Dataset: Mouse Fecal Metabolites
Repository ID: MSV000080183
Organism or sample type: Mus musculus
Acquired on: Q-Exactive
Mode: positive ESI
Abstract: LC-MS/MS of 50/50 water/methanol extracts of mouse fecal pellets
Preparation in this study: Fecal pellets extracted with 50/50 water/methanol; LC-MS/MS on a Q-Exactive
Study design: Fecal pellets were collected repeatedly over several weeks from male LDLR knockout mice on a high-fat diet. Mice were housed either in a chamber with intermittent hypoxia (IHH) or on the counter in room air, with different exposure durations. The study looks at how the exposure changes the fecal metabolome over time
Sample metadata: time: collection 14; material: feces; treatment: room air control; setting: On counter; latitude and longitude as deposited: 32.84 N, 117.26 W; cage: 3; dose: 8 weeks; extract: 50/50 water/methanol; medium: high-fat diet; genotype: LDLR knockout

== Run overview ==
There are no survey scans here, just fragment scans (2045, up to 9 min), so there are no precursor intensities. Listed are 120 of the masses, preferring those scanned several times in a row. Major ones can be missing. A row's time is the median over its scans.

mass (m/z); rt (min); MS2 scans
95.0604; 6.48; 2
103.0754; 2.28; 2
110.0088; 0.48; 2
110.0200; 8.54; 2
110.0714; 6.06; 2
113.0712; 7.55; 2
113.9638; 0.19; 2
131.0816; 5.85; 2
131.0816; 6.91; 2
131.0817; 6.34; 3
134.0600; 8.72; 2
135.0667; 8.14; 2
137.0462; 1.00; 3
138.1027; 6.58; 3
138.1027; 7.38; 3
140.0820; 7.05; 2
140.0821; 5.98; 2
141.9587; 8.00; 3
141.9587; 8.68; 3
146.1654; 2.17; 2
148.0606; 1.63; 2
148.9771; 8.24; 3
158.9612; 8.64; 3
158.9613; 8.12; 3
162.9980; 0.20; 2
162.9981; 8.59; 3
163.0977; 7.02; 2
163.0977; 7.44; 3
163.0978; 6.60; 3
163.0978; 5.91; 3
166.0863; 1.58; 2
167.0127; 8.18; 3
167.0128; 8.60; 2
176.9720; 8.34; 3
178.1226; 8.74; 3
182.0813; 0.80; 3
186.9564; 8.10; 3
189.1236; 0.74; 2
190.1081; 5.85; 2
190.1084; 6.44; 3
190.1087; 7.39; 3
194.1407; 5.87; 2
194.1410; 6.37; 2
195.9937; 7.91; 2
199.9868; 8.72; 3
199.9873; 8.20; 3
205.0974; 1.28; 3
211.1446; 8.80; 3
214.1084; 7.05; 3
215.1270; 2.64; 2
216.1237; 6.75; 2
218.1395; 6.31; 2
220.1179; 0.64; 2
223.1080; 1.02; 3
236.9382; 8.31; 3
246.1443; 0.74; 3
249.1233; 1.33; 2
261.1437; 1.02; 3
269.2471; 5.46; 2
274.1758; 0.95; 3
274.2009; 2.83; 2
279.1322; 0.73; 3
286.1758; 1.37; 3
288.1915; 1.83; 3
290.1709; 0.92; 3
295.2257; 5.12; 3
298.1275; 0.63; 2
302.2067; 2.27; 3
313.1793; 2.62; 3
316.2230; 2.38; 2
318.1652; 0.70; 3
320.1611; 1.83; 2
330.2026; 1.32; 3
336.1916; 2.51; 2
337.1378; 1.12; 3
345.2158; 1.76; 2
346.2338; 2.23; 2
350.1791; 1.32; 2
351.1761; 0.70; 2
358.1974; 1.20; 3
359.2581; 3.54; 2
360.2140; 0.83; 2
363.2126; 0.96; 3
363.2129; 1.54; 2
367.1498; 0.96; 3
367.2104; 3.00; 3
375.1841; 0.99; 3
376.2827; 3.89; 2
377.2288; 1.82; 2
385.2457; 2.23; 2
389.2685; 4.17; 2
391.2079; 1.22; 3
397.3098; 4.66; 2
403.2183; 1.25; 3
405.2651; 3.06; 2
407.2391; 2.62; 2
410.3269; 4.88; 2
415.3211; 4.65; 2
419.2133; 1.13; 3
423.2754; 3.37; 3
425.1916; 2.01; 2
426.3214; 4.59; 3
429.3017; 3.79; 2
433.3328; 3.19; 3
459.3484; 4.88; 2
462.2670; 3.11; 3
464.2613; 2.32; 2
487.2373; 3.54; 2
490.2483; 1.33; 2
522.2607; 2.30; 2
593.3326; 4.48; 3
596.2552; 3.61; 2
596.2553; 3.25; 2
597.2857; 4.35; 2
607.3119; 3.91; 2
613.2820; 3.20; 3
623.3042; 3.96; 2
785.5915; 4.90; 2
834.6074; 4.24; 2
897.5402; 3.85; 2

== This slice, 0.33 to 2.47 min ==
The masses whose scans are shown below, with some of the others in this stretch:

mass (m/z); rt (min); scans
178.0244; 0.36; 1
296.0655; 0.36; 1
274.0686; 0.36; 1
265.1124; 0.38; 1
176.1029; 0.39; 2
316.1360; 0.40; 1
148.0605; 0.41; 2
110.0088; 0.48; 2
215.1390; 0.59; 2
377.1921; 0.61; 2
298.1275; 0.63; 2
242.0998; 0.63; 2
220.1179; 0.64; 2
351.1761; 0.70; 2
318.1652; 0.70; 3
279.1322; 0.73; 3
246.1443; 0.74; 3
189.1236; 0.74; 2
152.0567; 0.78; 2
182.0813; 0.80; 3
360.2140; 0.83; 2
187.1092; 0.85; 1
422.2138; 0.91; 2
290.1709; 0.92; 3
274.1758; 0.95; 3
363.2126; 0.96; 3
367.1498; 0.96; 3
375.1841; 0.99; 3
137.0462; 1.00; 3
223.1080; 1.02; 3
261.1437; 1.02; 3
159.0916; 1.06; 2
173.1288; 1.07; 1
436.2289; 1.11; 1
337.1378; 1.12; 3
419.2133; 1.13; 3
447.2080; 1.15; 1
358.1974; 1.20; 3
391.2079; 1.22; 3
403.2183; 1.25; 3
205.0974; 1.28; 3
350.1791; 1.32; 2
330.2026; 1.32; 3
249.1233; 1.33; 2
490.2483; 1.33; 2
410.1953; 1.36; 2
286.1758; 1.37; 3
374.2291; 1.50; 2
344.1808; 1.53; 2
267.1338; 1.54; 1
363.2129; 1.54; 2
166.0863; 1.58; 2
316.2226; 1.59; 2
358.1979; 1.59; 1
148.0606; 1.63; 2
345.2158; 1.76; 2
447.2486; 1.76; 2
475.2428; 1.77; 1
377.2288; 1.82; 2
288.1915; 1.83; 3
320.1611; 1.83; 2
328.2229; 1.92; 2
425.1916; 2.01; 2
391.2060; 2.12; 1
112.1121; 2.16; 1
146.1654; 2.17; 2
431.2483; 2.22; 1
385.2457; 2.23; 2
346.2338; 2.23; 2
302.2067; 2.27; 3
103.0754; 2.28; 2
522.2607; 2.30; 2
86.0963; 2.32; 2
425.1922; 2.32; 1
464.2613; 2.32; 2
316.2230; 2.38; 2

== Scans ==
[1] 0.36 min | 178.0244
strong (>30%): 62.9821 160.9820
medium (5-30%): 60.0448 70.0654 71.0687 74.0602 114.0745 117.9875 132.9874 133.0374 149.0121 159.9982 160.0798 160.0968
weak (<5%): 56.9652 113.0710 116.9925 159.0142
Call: Unassigned.

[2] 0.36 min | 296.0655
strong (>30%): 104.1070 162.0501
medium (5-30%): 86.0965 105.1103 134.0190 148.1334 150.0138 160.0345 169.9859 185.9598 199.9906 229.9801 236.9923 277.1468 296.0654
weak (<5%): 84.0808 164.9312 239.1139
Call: [M+K]+ of C8H20NO6P, probably Glycero-3-phosphocholine, C[N+](C)(C)CCOP(=O)([O-])OCC(O)CO.
Ranked candidates for C8H20NO6P [M+K]+:
Glycero-3-phosphocholine, C[N+](C)(C)CCOP(=O)([O-])OCC(O)CO, p=0.78
not listed, p=0.22
Annotated peaks:
84.0808 = C5H10N+
86.0965 = C5H12N+
104.1070 = C5H14NO+ choline
148.1334 = C7H18NO2+
236.9923 = C5H11KO6P+ (C3H9N lost)
296.0654 = precursor

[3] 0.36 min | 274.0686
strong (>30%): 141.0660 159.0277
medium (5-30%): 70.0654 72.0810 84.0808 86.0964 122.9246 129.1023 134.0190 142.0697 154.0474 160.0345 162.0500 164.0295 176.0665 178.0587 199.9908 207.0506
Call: Low-mass fragments fit 86.0964 C5H12N+, 84.0808 C5H10N+, 72.0810 C4H10N+, 70.0654 C4H8N+.

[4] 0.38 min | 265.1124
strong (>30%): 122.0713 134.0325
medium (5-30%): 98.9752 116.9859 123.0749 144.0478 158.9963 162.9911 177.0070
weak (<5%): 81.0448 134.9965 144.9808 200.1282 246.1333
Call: Composition C12H17N4OS+; not identified further. This scan alone may not settle the call.
Annotated peaks:
122.0713 = C6H8N3+
144.0478 = C6H10NOS+

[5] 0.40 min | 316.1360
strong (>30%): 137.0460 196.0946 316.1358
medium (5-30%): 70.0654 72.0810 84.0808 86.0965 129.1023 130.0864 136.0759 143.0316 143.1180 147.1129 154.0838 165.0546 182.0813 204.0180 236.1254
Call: Tentatively CC(C)CC(NC(C=O)C(O)C(O)C(O)CO)C(=O)O or a related isomer (C12H23NO7, [M+Na]+).
Ranked candidates for C12H23NO7 [M+Na]+:
CC(C)CC(NC(C=O)C(O)C(O)C(O)CO)C(=O)O, p=0.30
CCC(C)C(NC(C=O)C(O)C(O)C(O)CO)C(=O)O (in silico), p=0.05
not listed, p=0.65
Annotated peaks:
70.0654 = C4H8N+
72.0810 = C4H10N+
84.0808 = C5H10N+
86.0965 = C5H12N+
130.0864 = C6H12NO2+
136.0759 = C8H10NO+
143.0316 = C4H8NaO4+
154.0838 = C6H13NNaO2+
165.0546 = C9H9O3+
182.0813 = C9H12NO3+
196.0946 = C8H15NNaO3+
236.1254 = C11H19NNaO3+ (CH4O4 lost)
316.1358 = precursor

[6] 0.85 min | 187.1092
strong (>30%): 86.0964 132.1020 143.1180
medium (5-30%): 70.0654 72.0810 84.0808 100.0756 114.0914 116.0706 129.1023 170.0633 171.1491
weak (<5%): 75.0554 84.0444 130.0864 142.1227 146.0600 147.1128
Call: Level 3: related to the [M+H]+ ion of Gly-Ile, CCC(C)C(NC(=O)CN)C(=O)O, with -H2 (-2.0157 Da). Formula C8H14N2O3, [M+H]+. The link is tentative.
Annotated peaks:
70.0654 = C4H8N+
72.0810 = C4H10N+
75.0554 = C2H7N2O+
84.0444 = C4H6NO+
84.0808 = C5H10N+
86.0964 = C5H12N+
116.0706 = C5H10NO2+ (C3H5NO lost)
129.1023 = C6H13N2O+ (C2H2O2 lost)
130.0864 = C6H12NO2+ (C2H3NO lost)
132.1020 = C6H14NO2+ (C2HNO lost)
143.1180 = C7H15N2O+ (CO2 lost)

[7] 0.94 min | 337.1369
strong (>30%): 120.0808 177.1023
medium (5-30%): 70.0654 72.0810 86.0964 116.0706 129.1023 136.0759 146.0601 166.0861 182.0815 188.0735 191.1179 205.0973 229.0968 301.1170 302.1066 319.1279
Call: Composition C14H22N2NaO6+; not identified further. This ion alone may not settle the call.
Annotated peaks:
70.0654 = C4H8N+
72.0810 = C4H10N+
86.0964 = C5H12N+
116.0706 = C5H10NO2+
120.0808 = C8H10N+
129.1023 = C6H13N2O+
136.0759 = C8H10NO+
146.0601 = C9H8NO+
166.0861 = C9H12NO2+
177.1023 = C10H13N2O+
182.0815 = C9H12NO3+
191.1179 = C11H15N2O+
205.0973 = C11H13N2O2+
229.0968 = C13H13N2O2+
319.1279 = C14H20N2NaO5+ (H2O lost)

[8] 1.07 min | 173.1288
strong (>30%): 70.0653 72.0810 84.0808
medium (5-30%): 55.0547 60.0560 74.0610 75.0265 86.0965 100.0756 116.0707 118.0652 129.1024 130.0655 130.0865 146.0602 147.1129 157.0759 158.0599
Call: Composition C8H17N2O2+; not identified further.
Annotated peaks:
55.0547 = C4H7+
70.0653 = C4H8N+
72.0810 = C4H10N+
74.0610 = C3H8NO+ (C5H9NO lost)
84.0808 = C5H10N+ (C3H7NO2 lost)
86.0965 = C5H12N+ (C3H5NO2 lost)
100.0756 = C5H10NO+ (C3H7NO lost)
116.0707 = C5H10NO2+ (C3H7N lost)
129.1024 = C6H13N2O+ (C2H4O lost)
130.0865 = C6H12NO2+ (C2H5N lost)
147.1129 = C6H15N2O2+ (C2H2 lost)

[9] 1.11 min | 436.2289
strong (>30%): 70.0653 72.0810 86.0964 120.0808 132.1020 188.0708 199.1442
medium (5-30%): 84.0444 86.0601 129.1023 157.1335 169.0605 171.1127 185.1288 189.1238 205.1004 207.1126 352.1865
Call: Tentative composition C18H34N3O9+.
Annotated peaks:
70.0653 = C4H8N+
72.0810 = C4H10N+
84.0444 = C4H6NO+
86.0601 = C4H8NO+
86.0964 = C5H12N+
120.0808 = C8H10N+
129.1023 = C6H13N2O+
132.1020 = C6H14NO2+
157.1335 = C8H17N2O+
169.0605 = C7H9N2O3+
171.1127 = C8H15N2O2+
185.1288 = C9H17N2O2+
188.0708 = C11H10NO2+
189.1238 = C8H17N2O3+
199.1442 = C10H19N2O2+
205.1004 = C16H13+
207.1126 = C11H15N2O2+
352.1865 = C17H26N3O5+

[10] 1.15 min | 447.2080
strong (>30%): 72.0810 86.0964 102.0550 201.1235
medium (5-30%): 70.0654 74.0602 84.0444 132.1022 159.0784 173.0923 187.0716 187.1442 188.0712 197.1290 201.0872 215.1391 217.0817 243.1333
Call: C18H31N4O9+; most likely C18H30N4O9 as [M+H]+. No structure assigned. Likely class: Polypeptides.
Annotated peaks:
70.0654 = C4H8N+
72.0810 = C4H10N+
74.0602 = C3H8NO+
84.0444 = C4H6NO+
86.0964 = C5H12N+
102.0550 = C4H8NO2+
132.1022 = C6H14NO2+
159.0784 = C9H9N3+•
173.0923 = C7H13N2O3+
187.0716 = C7H11N2O4+
187.1442 = C9H19N2O2+
188.0712 = C11H10NO2+
197.1290 = C10H17N2O2+
201.0872 = C8H13N2O4+
201.1235 = C9H17N2O3+
215.1391 = C10H19N2O3+
217.0817 = C8H13N2O5+
243.1333 = C11H19N2O4+

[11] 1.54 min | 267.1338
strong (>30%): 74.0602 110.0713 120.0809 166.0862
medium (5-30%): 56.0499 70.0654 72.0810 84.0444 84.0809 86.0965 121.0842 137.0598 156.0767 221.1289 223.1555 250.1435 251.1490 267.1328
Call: [M+H]+ of C13H18N2O4; probably H-Thr-Phe-OH, CC(O)C(N)C(=O)NC(Cc1ccccc1)C(=O)O or a near isomer.
Annotated peaks:
56.0499 = C3H6N+
70.0654 = C4H8N+
72.0810 = C4H10N+
74.0602 = C3H8NO+
84.0444 = C4H6NO+
84.0809 = C5H10N+
86.0965 = C5H12N+
120.0809 = C8H10N+
137.0598 = C8H9O2+
166.0862 = C9H12NO2+
221.1289 = C12H17N2O2+ (CH2O2 lost)
267.1328 = precursor

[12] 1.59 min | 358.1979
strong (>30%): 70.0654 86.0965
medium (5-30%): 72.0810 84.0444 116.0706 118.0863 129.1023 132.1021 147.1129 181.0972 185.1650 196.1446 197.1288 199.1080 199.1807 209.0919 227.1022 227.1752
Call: C16H28N3O6+; most likely C16H27N3O6 as [M+H]+. No structure assigned.
Annotated peaks:
70.0654 = C4H8N+
72.0810 = C4H10N+
84.0444 = C4H6NO+
86.0965 = C5H12N+
116.0706 = C5H10NO2+
118.0863 = C5H12NO2+
129.1023 = C6H13N2O+
132.1021 = C6H14NO2+
147.1129 = C6H15N2O2+
181.0972 = C9H13N2O2+
185.1650 = C10H21N2O+
196.1446 = C10H18N3O+
197.1288 = C10H17N2O2+
199.1080 = C9H15N2O3+
199.1807 = C11H23N2O+
209.0919 = C10H13N2O3+
227.1022 = C10H15N2O4+
227.1752 = C12H23N2O2+

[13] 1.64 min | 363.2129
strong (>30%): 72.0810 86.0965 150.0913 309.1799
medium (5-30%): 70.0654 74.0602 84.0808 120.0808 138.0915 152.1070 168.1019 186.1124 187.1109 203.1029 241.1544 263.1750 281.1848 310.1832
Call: C16H31N2O7+; most likely C16H30N2O7 as [M+H]+. No structure assigned.
Annotated peaks:
70.0654 = C4H8N+
72.0810 = C4H10N+
74.0602 = C3H8NO+
84.0808 = C5H10N+
86.0965 = C5H12N+
120.0808 = C8H10N+
138.0915 = C8H12NO+
150.0913 = C9H12NO+
152.1070 = C9H14NO+
168.1019 = C9H14NO2+
186.1124 = C9H16NO3+
187.1109 = C13H15O+
203.1029 = C8H15N2O4+
241.1544 = C12H21N2O3+
263.1750 = C15H23N2O2+
281.1848 = C15H25N2O3+
309.1799 = C16H25N2O4+ (3 H2O lost)

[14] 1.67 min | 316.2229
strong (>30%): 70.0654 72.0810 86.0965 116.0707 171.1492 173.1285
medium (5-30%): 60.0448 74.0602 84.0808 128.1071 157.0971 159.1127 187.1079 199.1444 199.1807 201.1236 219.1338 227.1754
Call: C15H30N3O4+; most likely C15H29N3O4 as [M+H]+. No structure assigned.
Annotated peaks:
60.0448 = C2H6NO+
70.0654 = C4H8N+
72.0810 = C4H10N+
74.0602 = C3H8NO+
84.0808 = C5H10N+
86.0965 = C5H12N+
116.0707 = C5H10NO2+
128.1071 = C7H14NO+
157.0971 = C7H13N2O2+
159.1127 = C7H15N2O2+
171.1492 = C9H19N2O+
173.1285 = C8H17N2O2+
187.1079 = C8H15N2O3+
199.1444 = C10H19N2O2+
199.1807 = C11H23N2O+
201.1236 = C9H17N2O3+
219.1338 = C9H19N2O4+ (C6H11N lost)
227.1754 = C12H23N2O2+ (C3H7NO2 lost)

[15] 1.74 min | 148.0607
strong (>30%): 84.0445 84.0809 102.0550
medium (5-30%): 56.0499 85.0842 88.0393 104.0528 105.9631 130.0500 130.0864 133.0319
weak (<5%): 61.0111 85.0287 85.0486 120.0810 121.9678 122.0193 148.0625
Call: Best structure, with high confidence: glutamic acid, NC(CCC(=O)O)C(=O)O (C5H9NO4, [M+H]+).
Ranked candidates for C5H9NO4 [M+H]+:
glutamic acid, NC(CCC(=O)O)C(=O)O, p=0.98
not listed, p=0.02
Annotated peaks:
56.0499 = C3H6N+ (C2H4O4 lost)
84.0445 = C4H6NO+ (CH2O2 + H2O lost)
88.0393 = C3H6NO2+ (C2H4O2 lost)
102.0550 = C4H8NO2+ (CH2O2 lost)
130.0500 = C5H8NO3+ (H2O lost)

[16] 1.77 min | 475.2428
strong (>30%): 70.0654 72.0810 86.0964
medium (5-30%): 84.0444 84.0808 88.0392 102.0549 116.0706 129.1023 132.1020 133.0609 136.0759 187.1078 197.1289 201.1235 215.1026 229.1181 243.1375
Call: C20H35N4O9+; most likely C20H34N4O9 as [M+H]+. No structure assigned.
Annotated peaks:
70.0654 = C4H8N+
72.0810 = C4H10N+
84.0444 = C4H6NO+
84.0808 = C5H10N+
86.0964 = C5H12N+
88.0392 = C3H6NO2+
102.0549 = C4H8NO2+
116.0706 = C5H10NO2+
129.1023 = C6H13N2O+
132.1020 = C6H14NO2+
133.0609 = C4H9N2O3+
136.0759 = C8H10NO+
187.1078 = C8H15N2O3+
197.1289 = C10H17N2O2+
201.1235 = C9H17N2O3+
215.1026 = C9H15N2O4+
229.1181 = C10H17N2O4+
243.1375 = C16H19O2+

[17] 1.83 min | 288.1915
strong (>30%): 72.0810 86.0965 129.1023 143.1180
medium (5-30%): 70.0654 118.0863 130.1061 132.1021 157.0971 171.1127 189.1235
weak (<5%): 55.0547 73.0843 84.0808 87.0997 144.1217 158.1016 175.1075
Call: C13H26N3O4+; most likely C13H25N3O4 as [M+H]+. No structure assigned.
Ranked candidates for C13H25N3O4 [M+H]+:
Gly-Val-Leu, CC(C)CC(NC(=O)C(NC(=O)CN)C(C)C)C(=O)O, p=0.32
Gly-Val-Ile, CCC(C)C(NC(=O)C(NC(=O)CN)C(C)C)C(=O)O, p=0.07
not listed, p=0.61
Annotated peaks:
70.0654 = C4H8N+
72.0810 = C4H10N+
86.0965 = C5H12N+
118.0863 = C5H12NO2+
129.1023 = C6H13N2O+
132.1021 = C6H14NO2+
143.1180 = C7H15N2O+
157.0971 = C7H13N2O2+
171.1127 = C8H15N2O2+
189.1235 = C8H17N2O3+ (C5H9NO lost)

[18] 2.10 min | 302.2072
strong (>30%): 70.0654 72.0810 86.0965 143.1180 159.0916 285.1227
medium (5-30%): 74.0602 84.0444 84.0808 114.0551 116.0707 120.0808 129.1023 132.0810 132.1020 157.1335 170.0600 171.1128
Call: C14H28N3O4+; most likely C14H27N3O4 as [M+H]+. No structure assigned.
Ranked candidates for C14H27N3O4 [M+H]+:
Ala-Ile-Val, CCC(C)C(NC(=O)C(C)N)C(=O)NC(C(=O)O)C(C)C, p=0.08
Ala-Val-Ile, CCC(C)C(NC(=O)C(NC(=O)C(C)N)C(C)C)C(=O)O, p=0.07
not listed, p=0.85
Annotated peaks:
70.0654 = C4H8N+
72.0810 = C4H10N+
74.0602 = C3H8NO+
84.0444 = C4H6NO+
84.0808 = C5H10N+
86.0965 = C5H12N+
114.0551 = C5H8NO2+
116.0707 = C5H10NO2+
120.0808 = C8H10N+
129.1023 = C6H13N2O+
132.0810 = C9H10N+
132.1020 = C6H14NO2+
143.1180 = C7H15N2O+
157.1335 = C8H17N2O+
159.0916 = C10H11N2+
171.1128 = C8H15N2O2+

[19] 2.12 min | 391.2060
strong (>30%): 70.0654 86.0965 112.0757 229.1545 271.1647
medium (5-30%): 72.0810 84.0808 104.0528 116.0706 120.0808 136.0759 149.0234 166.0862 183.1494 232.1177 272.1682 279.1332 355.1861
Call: C17H31N2O8+; most likely C17H30N2O8 as [M+H]+. No structure assigned. Likely class: Carboxylic acids and derivatives.
Annotated peaks:
70.0654 = C4H8N+
72.0810 = C4H10N+
84.0808 = C5H10N+
86.0965 = C5H12N+
112.0757 = C6H10NO+
116.0706 = C5H10NO2+
120.0808 = C8H10N+
136.0759 = C8H10NO+
149.0234 = C8H5O3+
166.0862 = C9H12NO2+
183.1494 = C10H19N2O+
229.1545 = C11H21N2O3+
232.1177 = C10H18NO5+
271.1647 = C13H23N2O4+
279.1332 = C14H19N2O4+
355.1861 = C17H27N2O6+ (2 H2O lost)

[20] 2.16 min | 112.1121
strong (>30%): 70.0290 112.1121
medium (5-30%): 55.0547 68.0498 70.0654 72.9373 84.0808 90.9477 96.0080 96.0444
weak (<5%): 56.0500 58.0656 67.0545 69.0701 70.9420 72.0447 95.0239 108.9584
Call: Composition C7H14N+; not identified further. This ion alone may not settle the call.

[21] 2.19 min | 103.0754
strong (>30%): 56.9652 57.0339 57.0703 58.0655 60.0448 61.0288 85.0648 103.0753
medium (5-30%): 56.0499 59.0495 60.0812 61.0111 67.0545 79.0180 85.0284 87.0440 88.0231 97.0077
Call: C5H11O2+; most likely C5H10O2 as [M+H]+. No structure assigned.
Annotated peaks:
57.0339 = C3H5O+ (C2H6O lost)
57.0703 = C4H9+ (CH2O2 lost)
59.0495 = C3H7O+ (C2H4O lost)
61.0288 = C2H5O2+ (C3H6 lost)
67.0545 = C5H7+ (2 H2O lost)
85.0648 = C5H9O+ (H2O lost)
87.0440 = C4H7O2+ (CH4 lost)
103.0753 = precursor

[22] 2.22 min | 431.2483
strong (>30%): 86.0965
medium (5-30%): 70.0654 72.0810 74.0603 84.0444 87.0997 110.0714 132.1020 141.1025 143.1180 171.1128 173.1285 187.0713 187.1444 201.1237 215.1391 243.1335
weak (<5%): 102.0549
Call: C19H35N4O7+; most likely C19H34N4O7 as [M+H]+. No structure assigned.
Annotated peaks:
70.0654 = C4H8N+
72.0810 = C4H10N+
74.0603 = C3H8NO+
84.0444 = C4H6NO+
86.0965 = C5H12N+
102.0549 = C4H8NO2+
110.0714 = C5H8N3+
132.1020 = C6H14NO2+
141.1025 = C7H13N2O+
143.1180 = C7H15N2O+
171.1128 = C8H15N2O2+
173.1285 = C8H17N2O2+
187.0713 = C7H11N2O4+
187.1444 = C9H19N2O2+
201.1237 = C9H17N2O3+
215.1391 = C10H19N2O3+
243.1335 = C11H19N2O4+

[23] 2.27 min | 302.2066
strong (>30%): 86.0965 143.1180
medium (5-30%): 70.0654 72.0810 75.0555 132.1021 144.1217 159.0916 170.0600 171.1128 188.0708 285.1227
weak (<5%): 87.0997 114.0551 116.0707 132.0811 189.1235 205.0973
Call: C14H28N3O4+; most likely C14H27N3O4 as [M+H]+. No structure assigned.
Ranked candidates for C14H27N3O4 [M+H]+:
CC(C)CC(N)C(=O)NCC(=O)NC(CC(C)C)C(=O)O, p=0.13
Leu-Gly-Ile, CCC(C)C(NC(=O)CNC(=O)C(N)CC(C)C)C(=O)O, p=0.08
Ile-Gly-Leu, CCC(C)C(N)C(=O)NCC(=O)NC(CC(C)C)C(=O)O, p=0.07
Ile-Gly-Ile, CCC(C)C(N)C(=O)NCC(=O)NC(C(=O)O)C(C)CC, p=0.05
not listed, p=0.67
Annotated peaks:
70.0654 = C4H8N+
72.0810 = C4H10N+
75.0555 = C2H7N2O+
86.0965 = C5H12N+
114.0551 = C5H8NO2+
116.0707 = C5H10NO2+
132.0811 = C9H10N+
132.1021 = C6H14NO2+
143.1180 = C7H15N2O+
159.0916 = C10H11N2+
171.1128 = C8H15N2O2+

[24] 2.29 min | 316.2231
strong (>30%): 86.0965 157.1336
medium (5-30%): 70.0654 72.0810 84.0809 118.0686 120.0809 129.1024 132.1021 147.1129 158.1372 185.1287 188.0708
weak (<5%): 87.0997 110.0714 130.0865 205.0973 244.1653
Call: C15H30N3O4+; most likely C15H29N3O4 as [M+H]+. No structure assigned.
Ranked candidates for C15H29N3O4 [M+H]+:
Ala-Ile-Ile, CCC(C)C(NC(=O)C(NC(=O)C(C)N)C(C)CC)C(=O)O, p=0.08
Ala-Ile-Leu, CCC(C)C(NC(=O)C(C)N)C(=O)NC(CC(C)C)C(=O)O, p=0.06
Ala-Leu-Ile, CCC(C)C(NC(=O)C(CC(C)C)NC(=O)C(C)N)C(=O)O, p=0.05
Ala-Leu-Leu, CC(C)CC(NC(=O)C(CC(C)C)NC(=O)C(C)N)C(=O)O, p=0.03
not listed, p=0.78
Annotated peaks:
70.0654 = C4H8N+
72.0810 = C4H10N+
84.0809 = C5H10N+
86.0965 = C5H12N+
110.0714 = C5H8N3+
120.0809 = C8H10N+
129.1024 = C6H13N2O+
130.0865 = C6H12NO2+
132.1021 = C6H14NO2+
147.1129 = C6H15N2O2+
157.1336 = C8H17N2O+
185.1287 = C9H17N2O2+
244.1653 = C11H22N3O3+ (C4H8O lost)

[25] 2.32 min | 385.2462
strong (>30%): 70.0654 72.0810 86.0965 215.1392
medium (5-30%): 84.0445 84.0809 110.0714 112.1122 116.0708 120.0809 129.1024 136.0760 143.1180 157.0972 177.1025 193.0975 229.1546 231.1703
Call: C18H33N4O5+; most likely C18H32N4O5 as [M+H]+. No structure assigned.
Annotated peaks:
70.0654 = C4H8N+
72.0810 = C4H10N+
84.0445 = C4H6NO+
84.0809 = C5H10N+
86.0965 = C5H12N+
110.0714 = C5H8N3+
112.1122 = C7H14N+
116.0708 = C5H10NO2+
120.0809 = C8H10N+
129.1024 = C6H13N2O+
136.0760 = C8H10NO+
143.1180 = C7H15N2O+
157.0972 = C7H13N2O2+
177.1025 = C10H13N2O+
193.0975 = C10H13N2O2+
215.1392 = C10H19N2O3+
229.1546 = C11H21N2O3+
231.1703 = C11H23N2O3+

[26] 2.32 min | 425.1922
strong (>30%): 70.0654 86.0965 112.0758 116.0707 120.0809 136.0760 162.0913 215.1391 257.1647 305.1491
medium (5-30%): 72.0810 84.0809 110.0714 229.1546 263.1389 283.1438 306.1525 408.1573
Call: C20H29N2O8+; most likely C20H28N2O8 as [M+H]+. No structure assigned.
Annotated peaks:
70.0654 = C4H8N+
72.0810 = C4H10N+
84.0809 = C5H10N+
86.0965 = C5H12N+
112.0758 = C6H10NO+
116.0707 = C5H10NO2+
120.0809 = C8H10N+
136.0760 = C8H10NO+
162.0913 = C10H12NO+
215.1391 = C10H19N2O3+
229.1546 = C11H21N2O3+
257.1647 = C16H21N2O+
263.1389 = C14H19N2O3+
283.1438 = C17H19N2O2+
305.1491 = C16H21N2O4+

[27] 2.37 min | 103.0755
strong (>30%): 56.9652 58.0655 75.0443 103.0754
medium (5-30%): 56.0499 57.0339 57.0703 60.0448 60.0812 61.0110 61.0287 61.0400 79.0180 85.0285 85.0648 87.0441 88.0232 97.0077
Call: C5H11O2+; most likely C5H10O2 as [M+H]+. No structure assigned.
Ranked candidates for C5H10O2 [M+H]+:
Ethyl propionate, CCOC(=O)CC, p=0.34
Methyl butyrate, CCCC(=O)OC, p=0.19
2-ethoxy-2-methyloxirane, CCOC1(C)CO1, p=0.07
3-ethyl-3-methyldioxetane, CCC1(C)COO1, p=0.03
not listed, p=0.37
Annotated peaks:
57.0339 = C3H5O+ (C2H6O lost)
57.0703 = C4H9+ (CH2O2 lost)
61.0287 = C2H5O2+ (C3H6 lost)
75.0443 = C3H7O2+ (C2H4 lost)
85.0648 = C5H9O+ (H2O lost)
87.0441 = C4H7O2+ (CH4 lost)
103.0754 = precursor

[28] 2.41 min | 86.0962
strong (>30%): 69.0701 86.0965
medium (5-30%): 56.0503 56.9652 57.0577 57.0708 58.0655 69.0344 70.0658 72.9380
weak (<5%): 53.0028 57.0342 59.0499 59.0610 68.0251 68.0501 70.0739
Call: Composition C5H12N+; not identified further. May be an in-source fragment.
Annotated peaks:
56.0503 = C3H6N+ (C2H6 lost)
57.0708 = C4H9+ (CH3N lost)
58.0655 = C3H8N+ (C2H4 lost)
69.0701 = C5H9+ (NH3 lost)
70.0658 = C4H8N+ (CH4 lost)
86.0965 = precursor

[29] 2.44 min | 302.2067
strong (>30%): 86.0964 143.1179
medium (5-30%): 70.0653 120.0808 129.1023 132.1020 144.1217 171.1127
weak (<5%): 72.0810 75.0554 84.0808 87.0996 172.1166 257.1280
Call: C14H28N3O4+; most likely C14H27N3O4 as [M+H]+. No structure assigned.
Ranked candidates for C14H27N3O4 [M+H]+:
Gly-Ile-Ile, CCC(C)C(NC(=O)C(NC(=O)CN)C(C)CC)C(=O)O, p=0.17
Gly-Leu-Ile, CCC(C)C(NC(=O)C(CC(C)C)NC(=O)CN)C(=O)O, p=0.05
Gly-Ile-Leu, CCC(C)C(NC(=O)CN)C(=O)NC(CC(C)C)C(=O)O, p=0.04
not listed, p=0.74
Annotated peaks:
70.0653 = C4H8N+
86.0964 = C5H12N+
120.0808 = C8H10N+
129.1023 = C6H13N2O+
132.1020 = C6H14NO2+
143.1179 = C7H15N2O+
171.1127 = C8H15N2O2+

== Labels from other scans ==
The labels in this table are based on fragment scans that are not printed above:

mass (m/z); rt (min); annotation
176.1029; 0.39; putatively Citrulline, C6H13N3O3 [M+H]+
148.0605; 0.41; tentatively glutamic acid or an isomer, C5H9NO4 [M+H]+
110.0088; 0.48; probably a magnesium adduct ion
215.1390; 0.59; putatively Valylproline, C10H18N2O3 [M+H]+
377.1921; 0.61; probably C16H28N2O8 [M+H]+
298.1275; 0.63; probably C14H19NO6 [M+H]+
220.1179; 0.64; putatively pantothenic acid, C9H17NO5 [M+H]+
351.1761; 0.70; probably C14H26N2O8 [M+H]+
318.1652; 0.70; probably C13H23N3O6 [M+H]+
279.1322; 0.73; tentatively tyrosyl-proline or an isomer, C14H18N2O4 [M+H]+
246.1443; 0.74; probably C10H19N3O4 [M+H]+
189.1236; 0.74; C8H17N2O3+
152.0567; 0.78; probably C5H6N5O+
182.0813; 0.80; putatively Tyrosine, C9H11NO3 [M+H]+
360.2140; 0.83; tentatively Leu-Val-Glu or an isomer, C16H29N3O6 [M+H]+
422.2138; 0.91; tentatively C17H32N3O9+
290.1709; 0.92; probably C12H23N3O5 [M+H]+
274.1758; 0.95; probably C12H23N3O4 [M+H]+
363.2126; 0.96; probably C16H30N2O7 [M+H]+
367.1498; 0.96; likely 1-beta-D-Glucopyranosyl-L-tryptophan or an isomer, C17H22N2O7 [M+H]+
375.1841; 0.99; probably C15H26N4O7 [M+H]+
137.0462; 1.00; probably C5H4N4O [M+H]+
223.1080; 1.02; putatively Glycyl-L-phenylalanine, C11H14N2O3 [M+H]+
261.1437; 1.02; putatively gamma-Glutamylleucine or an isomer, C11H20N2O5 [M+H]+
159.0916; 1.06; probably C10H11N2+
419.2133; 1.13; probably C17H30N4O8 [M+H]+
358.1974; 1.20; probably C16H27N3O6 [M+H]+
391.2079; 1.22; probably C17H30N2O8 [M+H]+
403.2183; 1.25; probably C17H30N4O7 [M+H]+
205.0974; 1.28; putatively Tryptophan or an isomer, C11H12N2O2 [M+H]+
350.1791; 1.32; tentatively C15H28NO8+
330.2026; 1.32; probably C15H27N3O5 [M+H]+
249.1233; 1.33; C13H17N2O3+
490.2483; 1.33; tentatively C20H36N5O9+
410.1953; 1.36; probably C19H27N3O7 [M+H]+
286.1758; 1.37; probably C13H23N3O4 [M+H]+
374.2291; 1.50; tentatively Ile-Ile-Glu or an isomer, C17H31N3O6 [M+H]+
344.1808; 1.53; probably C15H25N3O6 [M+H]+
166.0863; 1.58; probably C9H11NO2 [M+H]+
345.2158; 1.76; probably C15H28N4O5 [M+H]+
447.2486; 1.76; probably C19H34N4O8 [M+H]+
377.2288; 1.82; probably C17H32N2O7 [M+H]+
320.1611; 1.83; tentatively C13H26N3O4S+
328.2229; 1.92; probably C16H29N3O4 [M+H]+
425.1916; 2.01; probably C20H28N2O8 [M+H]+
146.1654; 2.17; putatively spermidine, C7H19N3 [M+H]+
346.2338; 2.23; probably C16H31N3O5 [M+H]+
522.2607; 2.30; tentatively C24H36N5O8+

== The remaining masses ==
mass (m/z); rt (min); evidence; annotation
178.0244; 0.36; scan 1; unknown
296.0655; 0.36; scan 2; likely Glycero-3-phosphocholine, C8H20NO6P [M+K]+
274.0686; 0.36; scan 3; unknown
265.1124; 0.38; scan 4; probably C12H17N4OS+
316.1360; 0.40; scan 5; tentatively CC(C)CC(NC(C=O)C(O)C(O)C(O)CO)C(=O)O or an isomer, C12H23NO7 [M+Na]+
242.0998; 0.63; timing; probably [M+Na]+ of the molecule that gives 220.1179 (putatively pantothenic acid)
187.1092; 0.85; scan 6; probably C8H14N2O3 [M+H]+
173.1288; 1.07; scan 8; C8H17N2O2+
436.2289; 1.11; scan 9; tentatively C18H34N3O9+
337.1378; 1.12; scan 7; probably C14H22N2NaO6+
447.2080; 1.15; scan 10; probably C18H30N4O9 [M+H]+
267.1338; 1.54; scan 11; likely H-Thr-Phe-OH or an isomer, C13H18N2O4 [M+H]+
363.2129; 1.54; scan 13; probably C16H30N2O7 [M+H]+
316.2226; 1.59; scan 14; probably C15H29N3O4 [M+H]+
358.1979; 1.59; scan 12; probably C16H27N3O6 [M+H]+
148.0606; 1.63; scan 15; glutamic acid, C5H9NO4 [M+H]+
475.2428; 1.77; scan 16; probably C20H34N4O9 [M+H]+
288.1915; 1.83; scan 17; probably C13H25N3O4 [M+H]+
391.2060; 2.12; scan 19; probably C17H30N2O8 [M+H]+
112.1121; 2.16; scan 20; probably C7H14N+
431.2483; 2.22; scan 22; probably C19H34N4O7 [M+H]+
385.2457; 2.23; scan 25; probably C18H32N4O5 [M+H]+
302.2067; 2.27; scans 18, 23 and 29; probably C14H27N3O4 [M+H]+
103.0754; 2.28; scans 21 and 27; probably C5H10O2 [M+H]+
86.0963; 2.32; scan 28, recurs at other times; C5H12N+ (perhaps background, or a peak's tail)
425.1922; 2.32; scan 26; probably C20H28N2O8 [M+H]+
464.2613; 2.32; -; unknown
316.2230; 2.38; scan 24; probably C15H29N3O4 [M+H]+

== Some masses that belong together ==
- At 0.64 min, 2 masses probably come from one molecule, putatively pantothenic acid (C9H17NO5): 220.1179 [M+H]+ and 242.0998 [M+Na]+.